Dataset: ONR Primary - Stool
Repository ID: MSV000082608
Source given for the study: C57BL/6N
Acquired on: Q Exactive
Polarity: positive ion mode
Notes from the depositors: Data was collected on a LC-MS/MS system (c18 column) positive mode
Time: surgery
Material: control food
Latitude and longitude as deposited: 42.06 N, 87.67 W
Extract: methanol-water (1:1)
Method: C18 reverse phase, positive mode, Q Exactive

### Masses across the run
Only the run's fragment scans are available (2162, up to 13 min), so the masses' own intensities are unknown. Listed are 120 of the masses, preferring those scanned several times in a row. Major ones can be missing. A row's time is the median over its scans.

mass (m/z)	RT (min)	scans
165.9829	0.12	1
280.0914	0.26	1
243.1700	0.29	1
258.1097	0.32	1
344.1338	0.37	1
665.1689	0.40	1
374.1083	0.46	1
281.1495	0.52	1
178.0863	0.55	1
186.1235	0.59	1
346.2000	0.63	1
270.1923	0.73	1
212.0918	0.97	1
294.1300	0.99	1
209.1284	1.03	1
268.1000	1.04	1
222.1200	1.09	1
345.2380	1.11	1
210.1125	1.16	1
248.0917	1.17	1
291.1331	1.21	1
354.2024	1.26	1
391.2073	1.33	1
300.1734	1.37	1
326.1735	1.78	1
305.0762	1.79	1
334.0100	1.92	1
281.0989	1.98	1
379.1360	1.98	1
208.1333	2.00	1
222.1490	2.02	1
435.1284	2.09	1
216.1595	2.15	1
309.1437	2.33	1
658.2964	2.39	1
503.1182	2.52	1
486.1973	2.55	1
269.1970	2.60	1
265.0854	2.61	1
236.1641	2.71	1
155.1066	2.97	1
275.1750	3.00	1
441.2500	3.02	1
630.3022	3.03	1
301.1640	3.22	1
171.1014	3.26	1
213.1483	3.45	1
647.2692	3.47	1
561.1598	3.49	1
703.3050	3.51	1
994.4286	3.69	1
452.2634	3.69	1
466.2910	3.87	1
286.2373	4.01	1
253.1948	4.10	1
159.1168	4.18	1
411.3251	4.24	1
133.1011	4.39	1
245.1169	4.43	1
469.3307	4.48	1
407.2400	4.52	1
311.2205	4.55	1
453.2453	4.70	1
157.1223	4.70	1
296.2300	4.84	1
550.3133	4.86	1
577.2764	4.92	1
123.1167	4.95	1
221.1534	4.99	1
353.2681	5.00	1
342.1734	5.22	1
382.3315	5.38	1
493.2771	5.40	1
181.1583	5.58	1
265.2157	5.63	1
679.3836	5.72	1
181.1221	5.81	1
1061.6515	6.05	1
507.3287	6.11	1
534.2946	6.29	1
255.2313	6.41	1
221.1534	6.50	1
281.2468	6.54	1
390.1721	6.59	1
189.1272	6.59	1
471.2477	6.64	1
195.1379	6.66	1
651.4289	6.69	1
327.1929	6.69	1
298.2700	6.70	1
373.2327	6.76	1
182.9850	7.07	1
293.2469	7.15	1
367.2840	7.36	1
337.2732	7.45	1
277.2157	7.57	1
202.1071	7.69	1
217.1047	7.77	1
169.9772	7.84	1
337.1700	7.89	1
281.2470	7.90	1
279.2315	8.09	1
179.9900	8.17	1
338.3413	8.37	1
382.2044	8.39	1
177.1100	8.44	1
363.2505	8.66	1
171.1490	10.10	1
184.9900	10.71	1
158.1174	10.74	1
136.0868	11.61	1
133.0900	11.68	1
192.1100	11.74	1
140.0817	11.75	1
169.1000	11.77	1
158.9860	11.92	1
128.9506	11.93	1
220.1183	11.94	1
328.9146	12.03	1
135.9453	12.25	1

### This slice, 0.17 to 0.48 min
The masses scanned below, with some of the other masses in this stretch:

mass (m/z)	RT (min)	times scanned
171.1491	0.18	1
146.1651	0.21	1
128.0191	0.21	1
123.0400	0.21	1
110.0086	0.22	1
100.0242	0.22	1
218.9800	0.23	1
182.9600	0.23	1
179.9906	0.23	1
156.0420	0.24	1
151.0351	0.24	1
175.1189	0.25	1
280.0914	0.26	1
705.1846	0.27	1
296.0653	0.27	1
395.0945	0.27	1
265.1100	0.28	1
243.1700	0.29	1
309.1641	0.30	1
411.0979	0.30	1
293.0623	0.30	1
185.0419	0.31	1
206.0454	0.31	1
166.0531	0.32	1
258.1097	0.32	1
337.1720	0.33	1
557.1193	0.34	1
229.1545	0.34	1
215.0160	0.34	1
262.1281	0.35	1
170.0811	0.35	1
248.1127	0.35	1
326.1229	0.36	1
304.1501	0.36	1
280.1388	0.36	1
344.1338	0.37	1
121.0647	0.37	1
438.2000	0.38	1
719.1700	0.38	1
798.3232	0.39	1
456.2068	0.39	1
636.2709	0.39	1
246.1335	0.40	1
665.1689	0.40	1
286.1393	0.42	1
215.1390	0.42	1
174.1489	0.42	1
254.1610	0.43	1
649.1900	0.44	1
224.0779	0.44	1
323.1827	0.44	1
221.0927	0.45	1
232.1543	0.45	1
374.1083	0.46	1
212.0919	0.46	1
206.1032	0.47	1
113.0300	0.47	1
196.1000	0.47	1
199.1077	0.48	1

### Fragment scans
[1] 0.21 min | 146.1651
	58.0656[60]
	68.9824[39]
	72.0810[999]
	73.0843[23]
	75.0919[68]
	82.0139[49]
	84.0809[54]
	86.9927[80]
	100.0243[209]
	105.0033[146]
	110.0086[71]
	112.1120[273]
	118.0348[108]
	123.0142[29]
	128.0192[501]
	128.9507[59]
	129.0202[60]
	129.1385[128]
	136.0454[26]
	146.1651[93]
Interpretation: Best structure, with high confidence: spermidine, NCCCCNCCCN (C7H19N3, [M+H]+).

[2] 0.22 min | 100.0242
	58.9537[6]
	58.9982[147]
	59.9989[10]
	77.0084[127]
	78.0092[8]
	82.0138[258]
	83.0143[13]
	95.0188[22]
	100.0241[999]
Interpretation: Probably not a sample metabolite as such: magnesium adduct ion, MgC2H6NO2+. (p = 0.88)

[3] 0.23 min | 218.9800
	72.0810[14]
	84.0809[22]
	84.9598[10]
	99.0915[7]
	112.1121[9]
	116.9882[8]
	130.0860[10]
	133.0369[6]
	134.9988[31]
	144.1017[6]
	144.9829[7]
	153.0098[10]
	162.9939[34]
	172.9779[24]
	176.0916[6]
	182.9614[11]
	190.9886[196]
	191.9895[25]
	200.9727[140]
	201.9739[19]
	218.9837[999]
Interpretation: No annotation.

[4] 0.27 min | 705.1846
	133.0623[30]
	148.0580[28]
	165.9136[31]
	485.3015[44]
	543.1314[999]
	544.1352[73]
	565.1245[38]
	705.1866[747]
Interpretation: C27H38NaO20+; most likely C27H38O20 as [M+Na]+. No structure assigned. (p = 0.73).
Peaks: 543.1314: C21H28NaO15+ (C6H10O5 lost) | 705.1866: C27H38NaO20+ precursor

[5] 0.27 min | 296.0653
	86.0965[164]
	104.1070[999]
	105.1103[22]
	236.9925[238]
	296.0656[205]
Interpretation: [M+K]+ of C8H20NO6P, probably Glycero-3-phosphocholine, C[N+](C)(C)CCOP(=O)([O-])OCC(O)CO. (p = 0.87). Class: Glycerophospholipids.
Peaks: 86.0965: C5H12N+ | 104.1070: C5H14NO+ choline | 236.9925: C5H11KO6P+ from *CCOP(=O)([O-])OCC(O)CO | 296.0656: C8H20KNO6P+ precursor
Structure candidates for C8H20NO6P [M+K]+, most likely first: Glycero-3-phosphocholine, C[N+](C)(C)CCOP(=O)([O-])OCC(O)CO 87% | not listed 13%

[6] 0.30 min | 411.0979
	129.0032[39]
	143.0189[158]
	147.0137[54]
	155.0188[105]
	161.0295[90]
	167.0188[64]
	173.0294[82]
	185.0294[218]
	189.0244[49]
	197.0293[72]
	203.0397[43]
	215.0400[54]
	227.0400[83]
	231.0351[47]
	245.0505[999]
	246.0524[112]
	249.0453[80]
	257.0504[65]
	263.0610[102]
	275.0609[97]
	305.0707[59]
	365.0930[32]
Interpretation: Candidate ion formulas, none certain: C15H24ClN2O7S+, score 0.14.

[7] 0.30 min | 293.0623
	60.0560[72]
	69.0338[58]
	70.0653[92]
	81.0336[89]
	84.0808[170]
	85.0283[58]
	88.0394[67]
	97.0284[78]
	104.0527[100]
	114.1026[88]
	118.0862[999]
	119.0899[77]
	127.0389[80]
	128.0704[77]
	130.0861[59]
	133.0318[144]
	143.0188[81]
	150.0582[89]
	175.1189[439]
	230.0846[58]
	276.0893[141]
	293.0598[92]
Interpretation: By mass alone: 127.0389 C6H7O3+, 97.0284 C5H5O2+, 88.0394 C3H6NO2+, 85.0283 C4H5O2+, 84.0808 C5H10N+, 81.0336 C5H5O+, 70.0653 C4H8N+, 69.0338 C4H5O+. Often a marker: 84.0808 (lysine or pipecolate immonium); isomers are possible.

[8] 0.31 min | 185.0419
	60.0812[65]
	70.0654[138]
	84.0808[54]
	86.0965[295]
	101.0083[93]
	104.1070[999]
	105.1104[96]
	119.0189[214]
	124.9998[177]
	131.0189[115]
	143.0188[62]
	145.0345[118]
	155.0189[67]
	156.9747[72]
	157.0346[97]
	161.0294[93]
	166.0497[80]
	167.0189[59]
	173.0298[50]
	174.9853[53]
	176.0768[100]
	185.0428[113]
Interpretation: No annotation.

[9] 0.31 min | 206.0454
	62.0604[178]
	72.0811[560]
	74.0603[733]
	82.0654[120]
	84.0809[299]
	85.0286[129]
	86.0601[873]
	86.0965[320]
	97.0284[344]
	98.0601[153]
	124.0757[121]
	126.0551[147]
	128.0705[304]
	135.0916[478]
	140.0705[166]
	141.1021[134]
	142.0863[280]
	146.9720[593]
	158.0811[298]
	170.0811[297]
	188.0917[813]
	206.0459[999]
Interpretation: C5H13NNaO4S+; most likely C5H13NO4S as [M+Na]+. No structure assigned. A better scan would help confirm this. (p = 0.74).
Peaks: 62.0604: C2H8NO+ (C3H5NaO3S lost) | 72.0811: C4H10N+ (CH3NaO4S lost) | 74.0603: C3H8NO+ (C2H5NaO3S lost) | 82.0654: C5H8N+ | 84.0809: C5H10N+ | 85.0286: C4H5O2+ | 86.0601: C4H8NO+ | 86.0965: C5H12N+ (HNaO4S lost) | 97.0284: C5H5O2+ | 98.0601: C5H8NO+ | 146.9720: C2H4NaO4S+ (C3H9N lost) | 206.0459: C5H13NNaO4S+ precursor
Structure candidates, most likely first: choline sulfate, C[N+](C)(C)CCOS(=O)(=O)[O-] as [M+Na]+ 39% | (2-hydroxy-2-sulfoethyl)-trimethylazanium, C[N+](C)(C)CC(O)S(=O)(=O)O as [M+Na]+ 3% | not listed 58%

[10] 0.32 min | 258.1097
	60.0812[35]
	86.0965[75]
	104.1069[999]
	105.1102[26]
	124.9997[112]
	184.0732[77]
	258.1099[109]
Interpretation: Elutes with scan 5, and the two masses fit one molecule, C8H20NO6P, as [M+K]+ there and [M+H]+ here. Neutral formula C8H20NO6P ([M+H]+); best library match Glycero-3-phosphocholine, SMILES C[N+](C)(C)CCOP(=O)([O-])OCC(O)CO. Isomers are not excluded. (Lipids and lipid-like molecules > Glycerophospholipids).
Peaks: 60.0812: C3H10N+ (C5H11O6P lost) | 86.0965: C5H12N+ (C3H9O6P lost) | 104.1069: C5H14NO+ (C3H7O5P lost) | 124.9997: C2H6O4P+ (C6H15NO2 lost) | 184.0732: C5H15NO4P+ (C3H6O2 lost) | 258.1099: C8H21NO6P+ precursor

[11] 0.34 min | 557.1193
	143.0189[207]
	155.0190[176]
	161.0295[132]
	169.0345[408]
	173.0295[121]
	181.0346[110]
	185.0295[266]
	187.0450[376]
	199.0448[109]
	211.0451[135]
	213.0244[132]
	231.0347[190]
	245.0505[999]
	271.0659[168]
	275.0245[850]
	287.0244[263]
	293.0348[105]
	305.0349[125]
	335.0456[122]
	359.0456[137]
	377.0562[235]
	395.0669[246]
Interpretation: Neutral losses: C6H10O5 to 395.0669, C6H12O6 to 377.0562.

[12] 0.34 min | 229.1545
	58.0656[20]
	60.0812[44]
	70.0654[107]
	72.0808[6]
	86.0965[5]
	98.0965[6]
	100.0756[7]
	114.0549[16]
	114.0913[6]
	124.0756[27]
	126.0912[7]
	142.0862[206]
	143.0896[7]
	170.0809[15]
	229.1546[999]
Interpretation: [M]+ of C11H21N2O3, probably Tmap, CC(C(=O)N1CCCC1C(=O)[O-])[N+](C)(C)C. (p = 0.71). Class: Carboxylic acids and derivatives.
Peaks: 58.0656: C3H8N+ (C8H13NO3 lost) | 60.0812: C3H10N+ protonated trimethylamine | 70.0654: C4H8N+ pyrrolinium (proline/pyrrolidine immonium) | 114.0549: C5H8NO2+ (C6H13NO lost) | 124.0756: C7H10NO+ (C4H11NO2 lost) | 142.0862: C7H12NO2+ (C4H9NO lost) | 170.0809: C8H12NO3+ (C3H9N lost) | 229.1546: C11H21N2O3+ precursor
Structure candidates for C11H20N2O3 [M]+, most likely first: Tmap, CC(C(=O)N1CCCC1C(=O)[O-])[N+](C)(C)C 71% | not listed 29%

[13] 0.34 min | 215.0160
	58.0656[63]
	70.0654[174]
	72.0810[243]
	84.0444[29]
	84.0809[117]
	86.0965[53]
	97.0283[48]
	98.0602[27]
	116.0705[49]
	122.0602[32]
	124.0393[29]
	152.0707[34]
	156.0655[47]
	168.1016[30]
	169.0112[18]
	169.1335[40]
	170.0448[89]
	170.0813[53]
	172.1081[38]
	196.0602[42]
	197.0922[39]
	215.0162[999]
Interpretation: Unknown.

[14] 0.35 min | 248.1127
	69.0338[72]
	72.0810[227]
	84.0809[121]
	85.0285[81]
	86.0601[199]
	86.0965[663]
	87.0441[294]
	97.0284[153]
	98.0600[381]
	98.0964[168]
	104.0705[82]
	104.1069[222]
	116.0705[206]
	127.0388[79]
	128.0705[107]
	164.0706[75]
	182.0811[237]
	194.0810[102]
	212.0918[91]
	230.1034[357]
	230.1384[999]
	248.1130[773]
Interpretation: The ion is C10H18NO6+. (p = 1.00).
Peaks: 69.0338: C4H5O+ (C6H13NO5 lost) | 72.0810: C4H10N+ (C6H8O6 lost) | 84.0809: C5H10N+ (C5H8O6 lost) | 85.0285: C4H5O2+ (C6H13NO4 lost) | 86.0601: C4H8NO+ (C6H10O5 lost) | 86.0965: C5H12N+ (C5H6O6 lost) | 87.0441: C4H7O2+ (C6H11NO4 lost) | 97.0284: C5H5O2+ (C5H13NO4 lost) | 98.0600: C5H8NO+ (C5H10O5 lost) | 98.0964: C6H12N+ (C4H6O6 lost) | 104.0705: C4H10NO2+ (C6H8O4 lost) | 104.1069: C5H14NO+ (C5H4O5 lost) | 116.0705: C5H10NO2+ (C5H8O4 lost) | 127.0388: C6H7O3+ (C4H11NO3 lost) | 128.0705: C6H10NO2+ (C4H8O4 lost) | 164.0706: C9H10NO2+ | 182.0811: C9H12NO3+ | 194.0810: C10H12NO3+ (3 H2O lost) | 212.0918: C10H14NO4+ (2 H2O lost) | 248.1130: C10H18NO6+ precursor

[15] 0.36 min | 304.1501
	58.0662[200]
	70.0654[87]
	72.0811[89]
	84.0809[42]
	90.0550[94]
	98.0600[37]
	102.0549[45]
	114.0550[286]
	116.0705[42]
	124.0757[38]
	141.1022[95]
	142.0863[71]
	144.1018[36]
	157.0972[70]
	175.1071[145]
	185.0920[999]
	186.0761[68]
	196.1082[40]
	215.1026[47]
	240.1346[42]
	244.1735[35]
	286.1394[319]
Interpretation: [M+H]+ of C12H21N3O6, probably Nicotianamine, NC(CCNC(CCN1CCC1C(=O)O)C(=O)O)C(=O)O. (p = 0.73). Class: Carboxylic acids and derivatives.
Peaks: 70.0654: C4H8N+ | 72.0811: C4H10N+ | 84.0809: C5H10N+ | 90.0550: C3H8NO2+ | 102.0549: C4H8NO2+ | 114.0550: C5H8NO2+ from *CN1CCC1C(=O)O | 116.0705: C5H10NO2+ from *CN1CCC1C(=O)O | 141.1022: C7H13N2O+ (C5H9NO5 lost) | 142.0863: C7H12NO2+ (C5H10N2O4 lost) | 157.0972: C7H13N2O2+ (C5H9NO4 lost) | 175.1071: C7H15N2O3+ (C5H7NO3 lost) | 185.0920: C8H13N2O3+ (C4H9NO3 lost) | 186.0761: C8H12NO4+ from *C(CCN1CCC1C(=O)O)C(=O)O | 215.1026: C9H15N2O4+ from *CNC(CCN1CCC1C(=O)O)C(=O)O | 240.1346: C11H18N3O3+ (CH2O2 + H2O lost) | 286.1394: C12H20N3O5+ (H2O lost)
Structure candidates for C12H21N3O6 [M+H]+, most likely first: Nicotianamine, NC(CCNC(CCN1CCC1C(=O)O)C(=O)O)C(=O)O 73% | not listed 27%

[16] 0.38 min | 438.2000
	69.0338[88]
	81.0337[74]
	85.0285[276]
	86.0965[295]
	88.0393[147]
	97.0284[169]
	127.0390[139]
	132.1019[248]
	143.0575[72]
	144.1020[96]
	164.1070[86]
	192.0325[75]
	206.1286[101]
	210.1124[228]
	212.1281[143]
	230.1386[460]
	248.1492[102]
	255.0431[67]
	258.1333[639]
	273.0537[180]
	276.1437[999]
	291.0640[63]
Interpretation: By mass alone: 164.1070 C10H14NO+, 144.1020 C7H14NO2+, 132.1019 C6H14NO2+, 127.0390 C6H7O3+, 97.0284 C5H5O2+, 88.0393 C3H6NO2+, 86.0965 C5H12N+, 85.0285 C4H5O2+, 81.0337 C5H5O+, 69.0338 C4H5O+. Often a marker: 86.0965 (leucine or isoleucine immonium); isomers are possible.

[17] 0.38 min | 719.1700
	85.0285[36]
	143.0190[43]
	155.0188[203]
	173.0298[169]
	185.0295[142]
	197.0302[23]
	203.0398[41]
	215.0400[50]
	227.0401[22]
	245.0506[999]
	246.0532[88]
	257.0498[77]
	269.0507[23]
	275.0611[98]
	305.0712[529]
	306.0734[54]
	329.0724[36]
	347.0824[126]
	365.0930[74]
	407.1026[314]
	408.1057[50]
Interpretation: Candidate ion formulas, none certain: C35H31N2O15+, score 0.23.

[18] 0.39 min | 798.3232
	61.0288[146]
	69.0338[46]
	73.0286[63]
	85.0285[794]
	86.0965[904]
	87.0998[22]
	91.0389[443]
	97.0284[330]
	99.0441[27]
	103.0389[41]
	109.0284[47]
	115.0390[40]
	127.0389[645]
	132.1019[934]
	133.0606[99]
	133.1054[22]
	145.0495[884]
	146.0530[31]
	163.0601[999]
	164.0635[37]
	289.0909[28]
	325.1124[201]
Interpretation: Ion formula probably C30H56NO23+. (p = 0.72).
Peaks: 61.0288: C2H5O2+ | 69.0338: C4H5O+ | 73.0286: C3H5O2+ | 85.0285: C4H5O2+ | 86.0965: C5H12N+ | 91.0389: C3H7O3+ | 97.0284: C5H5O2+ | 103.0389: C4H7O3+ | 109.0284: C6H5O2+ | 115.0390: C5H7O3+ | 127.0389: C6H7O3+ | 132.1019: C6H14NO2+ | 145.0495: C6H9O4+ | 163.0601: C6H11O5+ | 325.1124: C12H21O10+

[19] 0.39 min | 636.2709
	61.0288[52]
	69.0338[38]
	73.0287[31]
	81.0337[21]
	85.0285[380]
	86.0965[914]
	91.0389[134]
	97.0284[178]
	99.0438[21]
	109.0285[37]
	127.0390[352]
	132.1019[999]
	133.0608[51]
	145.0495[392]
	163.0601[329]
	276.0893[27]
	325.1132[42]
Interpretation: By mass alone: 163.0601 C6H11O5+, 145.0495 C6H9O4+, 132.1019 C6H14NO2+, 127.0390 C6H7O3+, 97.0284 C5H5O2+, 91.0389 C3H7O3+, 86.0965 C5H12N+, 85.0285 C4H5O2+, 61.0288 C2H5O2+. Often a marker: 163.0601 (hexose oxonium), 86.0965 (leucine or isoleucine immonium); isomers are possible.

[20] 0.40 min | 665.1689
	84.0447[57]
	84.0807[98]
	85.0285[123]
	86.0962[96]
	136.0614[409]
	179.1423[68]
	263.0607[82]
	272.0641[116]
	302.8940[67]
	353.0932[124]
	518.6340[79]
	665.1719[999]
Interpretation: By mass alone: 136.0614 C5H6N5+, 86.0962 C5H12N+, 85.0285 C4H5O2+, 84.0807 C5H10N+, 84.0447 C4H6NO+. Often a marker: 136.0614 (protonated adenine), 86.0962 (leucine or isoleucine immonium), 84.0807 (lysine or pipecolate immonium); isomers are possible.

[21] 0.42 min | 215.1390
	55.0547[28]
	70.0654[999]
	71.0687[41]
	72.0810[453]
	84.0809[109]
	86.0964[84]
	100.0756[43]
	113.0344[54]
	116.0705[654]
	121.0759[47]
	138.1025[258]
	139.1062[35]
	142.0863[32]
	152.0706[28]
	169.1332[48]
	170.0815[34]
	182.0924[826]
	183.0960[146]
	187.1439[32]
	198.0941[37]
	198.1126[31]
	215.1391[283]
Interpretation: C10H19N2O3+; most likely C10H18N2O3 as [M+H]+. No structure assigned. (p = 0.85). Class: Carboxylic acids and derivatives.
Peaks: 70.0654: C4H8N+ (C6H11NO3 lost) | 72.0810: C4H10N+ (C6H9NO3 lost) | 84.0809: C5H10N+ (C5H9NO3 lost) | 86.0964: C5H12N+ (C5H7NO3 lost) | 100.0756: C5H10NO+ (C5H9NO2 lost) | 113.0344: C4H5N2O2+ (C6H14O lost) | 116.0705: C5H10NO2+ (C5H9NO lost) | 121.0759: C7H9N2+ | 169.1332: C9H17N2O+ (CH2O2 lost) | 215.1391: C10H19N2O3+ precursor

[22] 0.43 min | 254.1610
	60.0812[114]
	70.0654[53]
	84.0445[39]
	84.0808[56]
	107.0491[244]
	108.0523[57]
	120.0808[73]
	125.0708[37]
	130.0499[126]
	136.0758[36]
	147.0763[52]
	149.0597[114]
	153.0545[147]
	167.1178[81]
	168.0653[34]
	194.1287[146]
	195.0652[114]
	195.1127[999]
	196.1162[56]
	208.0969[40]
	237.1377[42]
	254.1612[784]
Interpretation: C11H20N5O2+; most likely C11H19N5O2 as [M+H]+. No structure assigned. (p = 0.74).
Peaks: 60.0812: C3H10N+ (C8H10N4O2 lost) | 70.0654: C4H8N+ (C7H12N4O2 lost) | 84.0808: C5H10N+ (C6H10N4O2 lost) | 107.0491: C7H7O+ (C4H13N5O lost) | 120.0808: C8H10N+ (C3H10N4O2 lost) | 167.1178: C9H15N2O+ (C2H5N3O lost) | 194.1287: C10H16N3O+ (CH4N2O lost) | 195.1127: C10H15N2O2+ (CH5N3 lost) | 254.1612: C11H20N5O2+ precursor
Structure candidates for C11H19N5O2 [M+H]+, most likely first: Verpacamide A, NC(N)=NCCCC1NC(=O)C2CCCN2C1=O 39% | not listed 61%

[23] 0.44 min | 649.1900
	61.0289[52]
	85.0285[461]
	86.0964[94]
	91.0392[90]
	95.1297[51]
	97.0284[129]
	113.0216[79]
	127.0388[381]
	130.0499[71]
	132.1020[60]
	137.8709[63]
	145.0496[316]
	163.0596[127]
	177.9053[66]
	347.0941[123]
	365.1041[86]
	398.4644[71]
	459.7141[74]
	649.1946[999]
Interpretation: By mass alone: 145.0496 C6H9O4+, 132.1020 C6H14NO2+, 130.0499 C5H8NO3+, 127.0388 C6H7O3+, 97.0284 C5H5O2+, 91.0392 C3H7O3+, 86.0964 C5H12N+, 85.0285 C4H5O2+, 61.0289 C2H5O2+. Often a marker: 86.0964 (leucine or isoleucine immonium); isomers are possible.

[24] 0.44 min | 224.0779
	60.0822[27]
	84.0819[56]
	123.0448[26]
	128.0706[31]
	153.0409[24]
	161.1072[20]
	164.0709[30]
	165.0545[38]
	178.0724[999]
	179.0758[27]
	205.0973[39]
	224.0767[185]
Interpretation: C8H10N5O3+; most likely C8H9N5O3 as [M+H]+. No structure assigned. A better scan would help confirm this. (p = 0.89).
Peaks: 178.0724: C7H8N5O+ (CH2O2 lost) | 224.0767: C8H10N5O3+ precursor
Structure candidates for C8H9N5O3 [M+H]+, most likely first: 2-[(6-oxo-1,7-dihydropurin-2-yl)amino]propanoic acid, CC(Nc1nc2nc[nH]c2c(=O)[nH]1)C(=O)O 37% | not listed 63%

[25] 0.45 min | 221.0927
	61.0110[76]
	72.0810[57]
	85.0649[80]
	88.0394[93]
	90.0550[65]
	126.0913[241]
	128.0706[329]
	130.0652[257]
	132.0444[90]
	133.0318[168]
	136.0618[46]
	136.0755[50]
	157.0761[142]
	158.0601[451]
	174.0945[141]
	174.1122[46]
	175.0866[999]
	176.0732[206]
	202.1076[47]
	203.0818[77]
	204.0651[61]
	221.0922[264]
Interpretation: Ion formula probably C11H13N2O3+. A better scan would help confirm this. (p = 0.66).
Peaks: 85.0649: C5H9O+ (C6H4N2O2 lost) | 88.0394: C3H6NO2+ (C8H7NO lost) | 90.0550: C3H8NO2+ (C8H5NO lost) | 128.0706: C6H10NO2+ (C5H3NO lost) | 130.0652: C9H8N+ (C2H5NO3 lost) | 132.0444: C8H6NO+ (C3H7NO2 lost) | 136.0755: C8H10NO+ (C3H3NO2 lost) | 157.0761: C10H9N2+ (CH2O2 + H2O lost) | 158.0601: C10H8NO+ (CH5NO2 lost) | 175.0866: C10H11N2O+ (CH2O2 lost) | 203.0818: C11H11N2O2+ (H2O lost) | 204.0651: C11H10NO3+ (NH3 lost) | 221.0922: C11H13N2O3+ precursor
Structure candidates for C11H12N2O3 [M+H]+, most likely first: Oxindolylalanine, NC(CC1C(=O)Nc2ccccc21)C(=O)O 9% | 2-hydroxy-tryptophan, NC(Cc1c(O)[nH]c2ccccc12)C(=O)O 4% | not listed 87%

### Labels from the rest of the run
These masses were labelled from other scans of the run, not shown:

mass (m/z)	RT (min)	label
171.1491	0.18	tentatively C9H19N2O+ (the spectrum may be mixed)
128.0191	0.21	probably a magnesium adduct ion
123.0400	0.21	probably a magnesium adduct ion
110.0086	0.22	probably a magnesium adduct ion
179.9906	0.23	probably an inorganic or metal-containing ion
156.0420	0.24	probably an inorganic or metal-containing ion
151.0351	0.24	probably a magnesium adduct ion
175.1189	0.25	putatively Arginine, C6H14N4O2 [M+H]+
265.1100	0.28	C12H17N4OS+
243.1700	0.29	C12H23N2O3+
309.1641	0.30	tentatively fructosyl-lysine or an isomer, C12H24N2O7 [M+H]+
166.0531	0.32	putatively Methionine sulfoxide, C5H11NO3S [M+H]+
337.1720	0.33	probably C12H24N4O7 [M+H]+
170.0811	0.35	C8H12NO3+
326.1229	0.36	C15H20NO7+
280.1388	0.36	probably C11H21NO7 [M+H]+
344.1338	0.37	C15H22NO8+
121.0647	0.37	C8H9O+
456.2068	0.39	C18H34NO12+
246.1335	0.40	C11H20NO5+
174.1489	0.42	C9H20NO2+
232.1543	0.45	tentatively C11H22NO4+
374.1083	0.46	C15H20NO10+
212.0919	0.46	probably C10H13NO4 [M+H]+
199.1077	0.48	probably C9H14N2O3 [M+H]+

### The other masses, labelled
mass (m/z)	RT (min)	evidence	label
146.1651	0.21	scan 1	likely spermidine, C7H19N3 [M+H]+
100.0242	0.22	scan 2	probably a magnesium adduct ion
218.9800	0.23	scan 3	not assigned
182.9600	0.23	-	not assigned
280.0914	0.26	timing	probably [M+Na]+ of the molecule that gives 258.1097 (putatively Glycero-3-phosphocholine)
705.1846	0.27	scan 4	probably C27H38O20 [M+Na]+
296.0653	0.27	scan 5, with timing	probably [M+K]+ of the molecule that gives 258.1097 (putatively Glycero-3-phosphocholine)
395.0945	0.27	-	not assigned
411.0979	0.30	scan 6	not assigned
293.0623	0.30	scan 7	not assigned
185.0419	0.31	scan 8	not assigned
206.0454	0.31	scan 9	probably C5H13NO4S [M+Na]+
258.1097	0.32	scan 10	putatively Glycero-3-phosphocholine, C8H20NO6P [M+H]+
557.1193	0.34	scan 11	not assigned
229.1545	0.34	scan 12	likely Tmap, C11H21N2O3 [M]+
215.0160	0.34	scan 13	not assigned
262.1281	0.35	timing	probably [M+H-H2O]+ of the molecule that gives 280.1388 (C11H21NO7)
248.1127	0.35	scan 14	C10H18NO6+
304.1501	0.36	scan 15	likely Nicotianamine, C12H21N3O6 [M+H]+
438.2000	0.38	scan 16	not assigned
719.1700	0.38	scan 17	not assigned
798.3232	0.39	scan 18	tentatively C30H56NO23+
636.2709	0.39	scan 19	not assigned
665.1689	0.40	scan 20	not assigned
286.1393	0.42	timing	probably [M+H-H2O]+ of the molecule that gives 304.1501 (likely Nicotianamine)
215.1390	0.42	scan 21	probably C10H18N2O3 [M+H]+
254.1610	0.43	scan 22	probably C11H19N5O2 [M+H]+
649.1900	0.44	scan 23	not assigned
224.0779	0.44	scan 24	probably C8H9N5O3 [M+H]+
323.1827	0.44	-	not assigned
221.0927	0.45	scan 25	tentatively C11H13N2O3+
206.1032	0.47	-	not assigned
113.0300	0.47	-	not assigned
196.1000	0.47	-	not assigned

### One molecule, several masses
- At 0.32 min, 3 masses probably come from one molecule, putatively Glycero-3-phosphocholine (C8H20NO6P): 258.1097 [M+H]+, 280.0914 [M+Na]+ and 296.0653 [M+K]+.
- At 0.36 min, 2 masses probably come from one molecule, likely Nicotianamine (C12H21N3O6): 304.1501 [M+H]+ and 286.1393 [M+H-H2O]+.
- At 0.36 min, 2 masses probably come from one molecule, C11H21NO7: 280.1388 [M+H]+ and 262.1281 [M+H-H2O]+.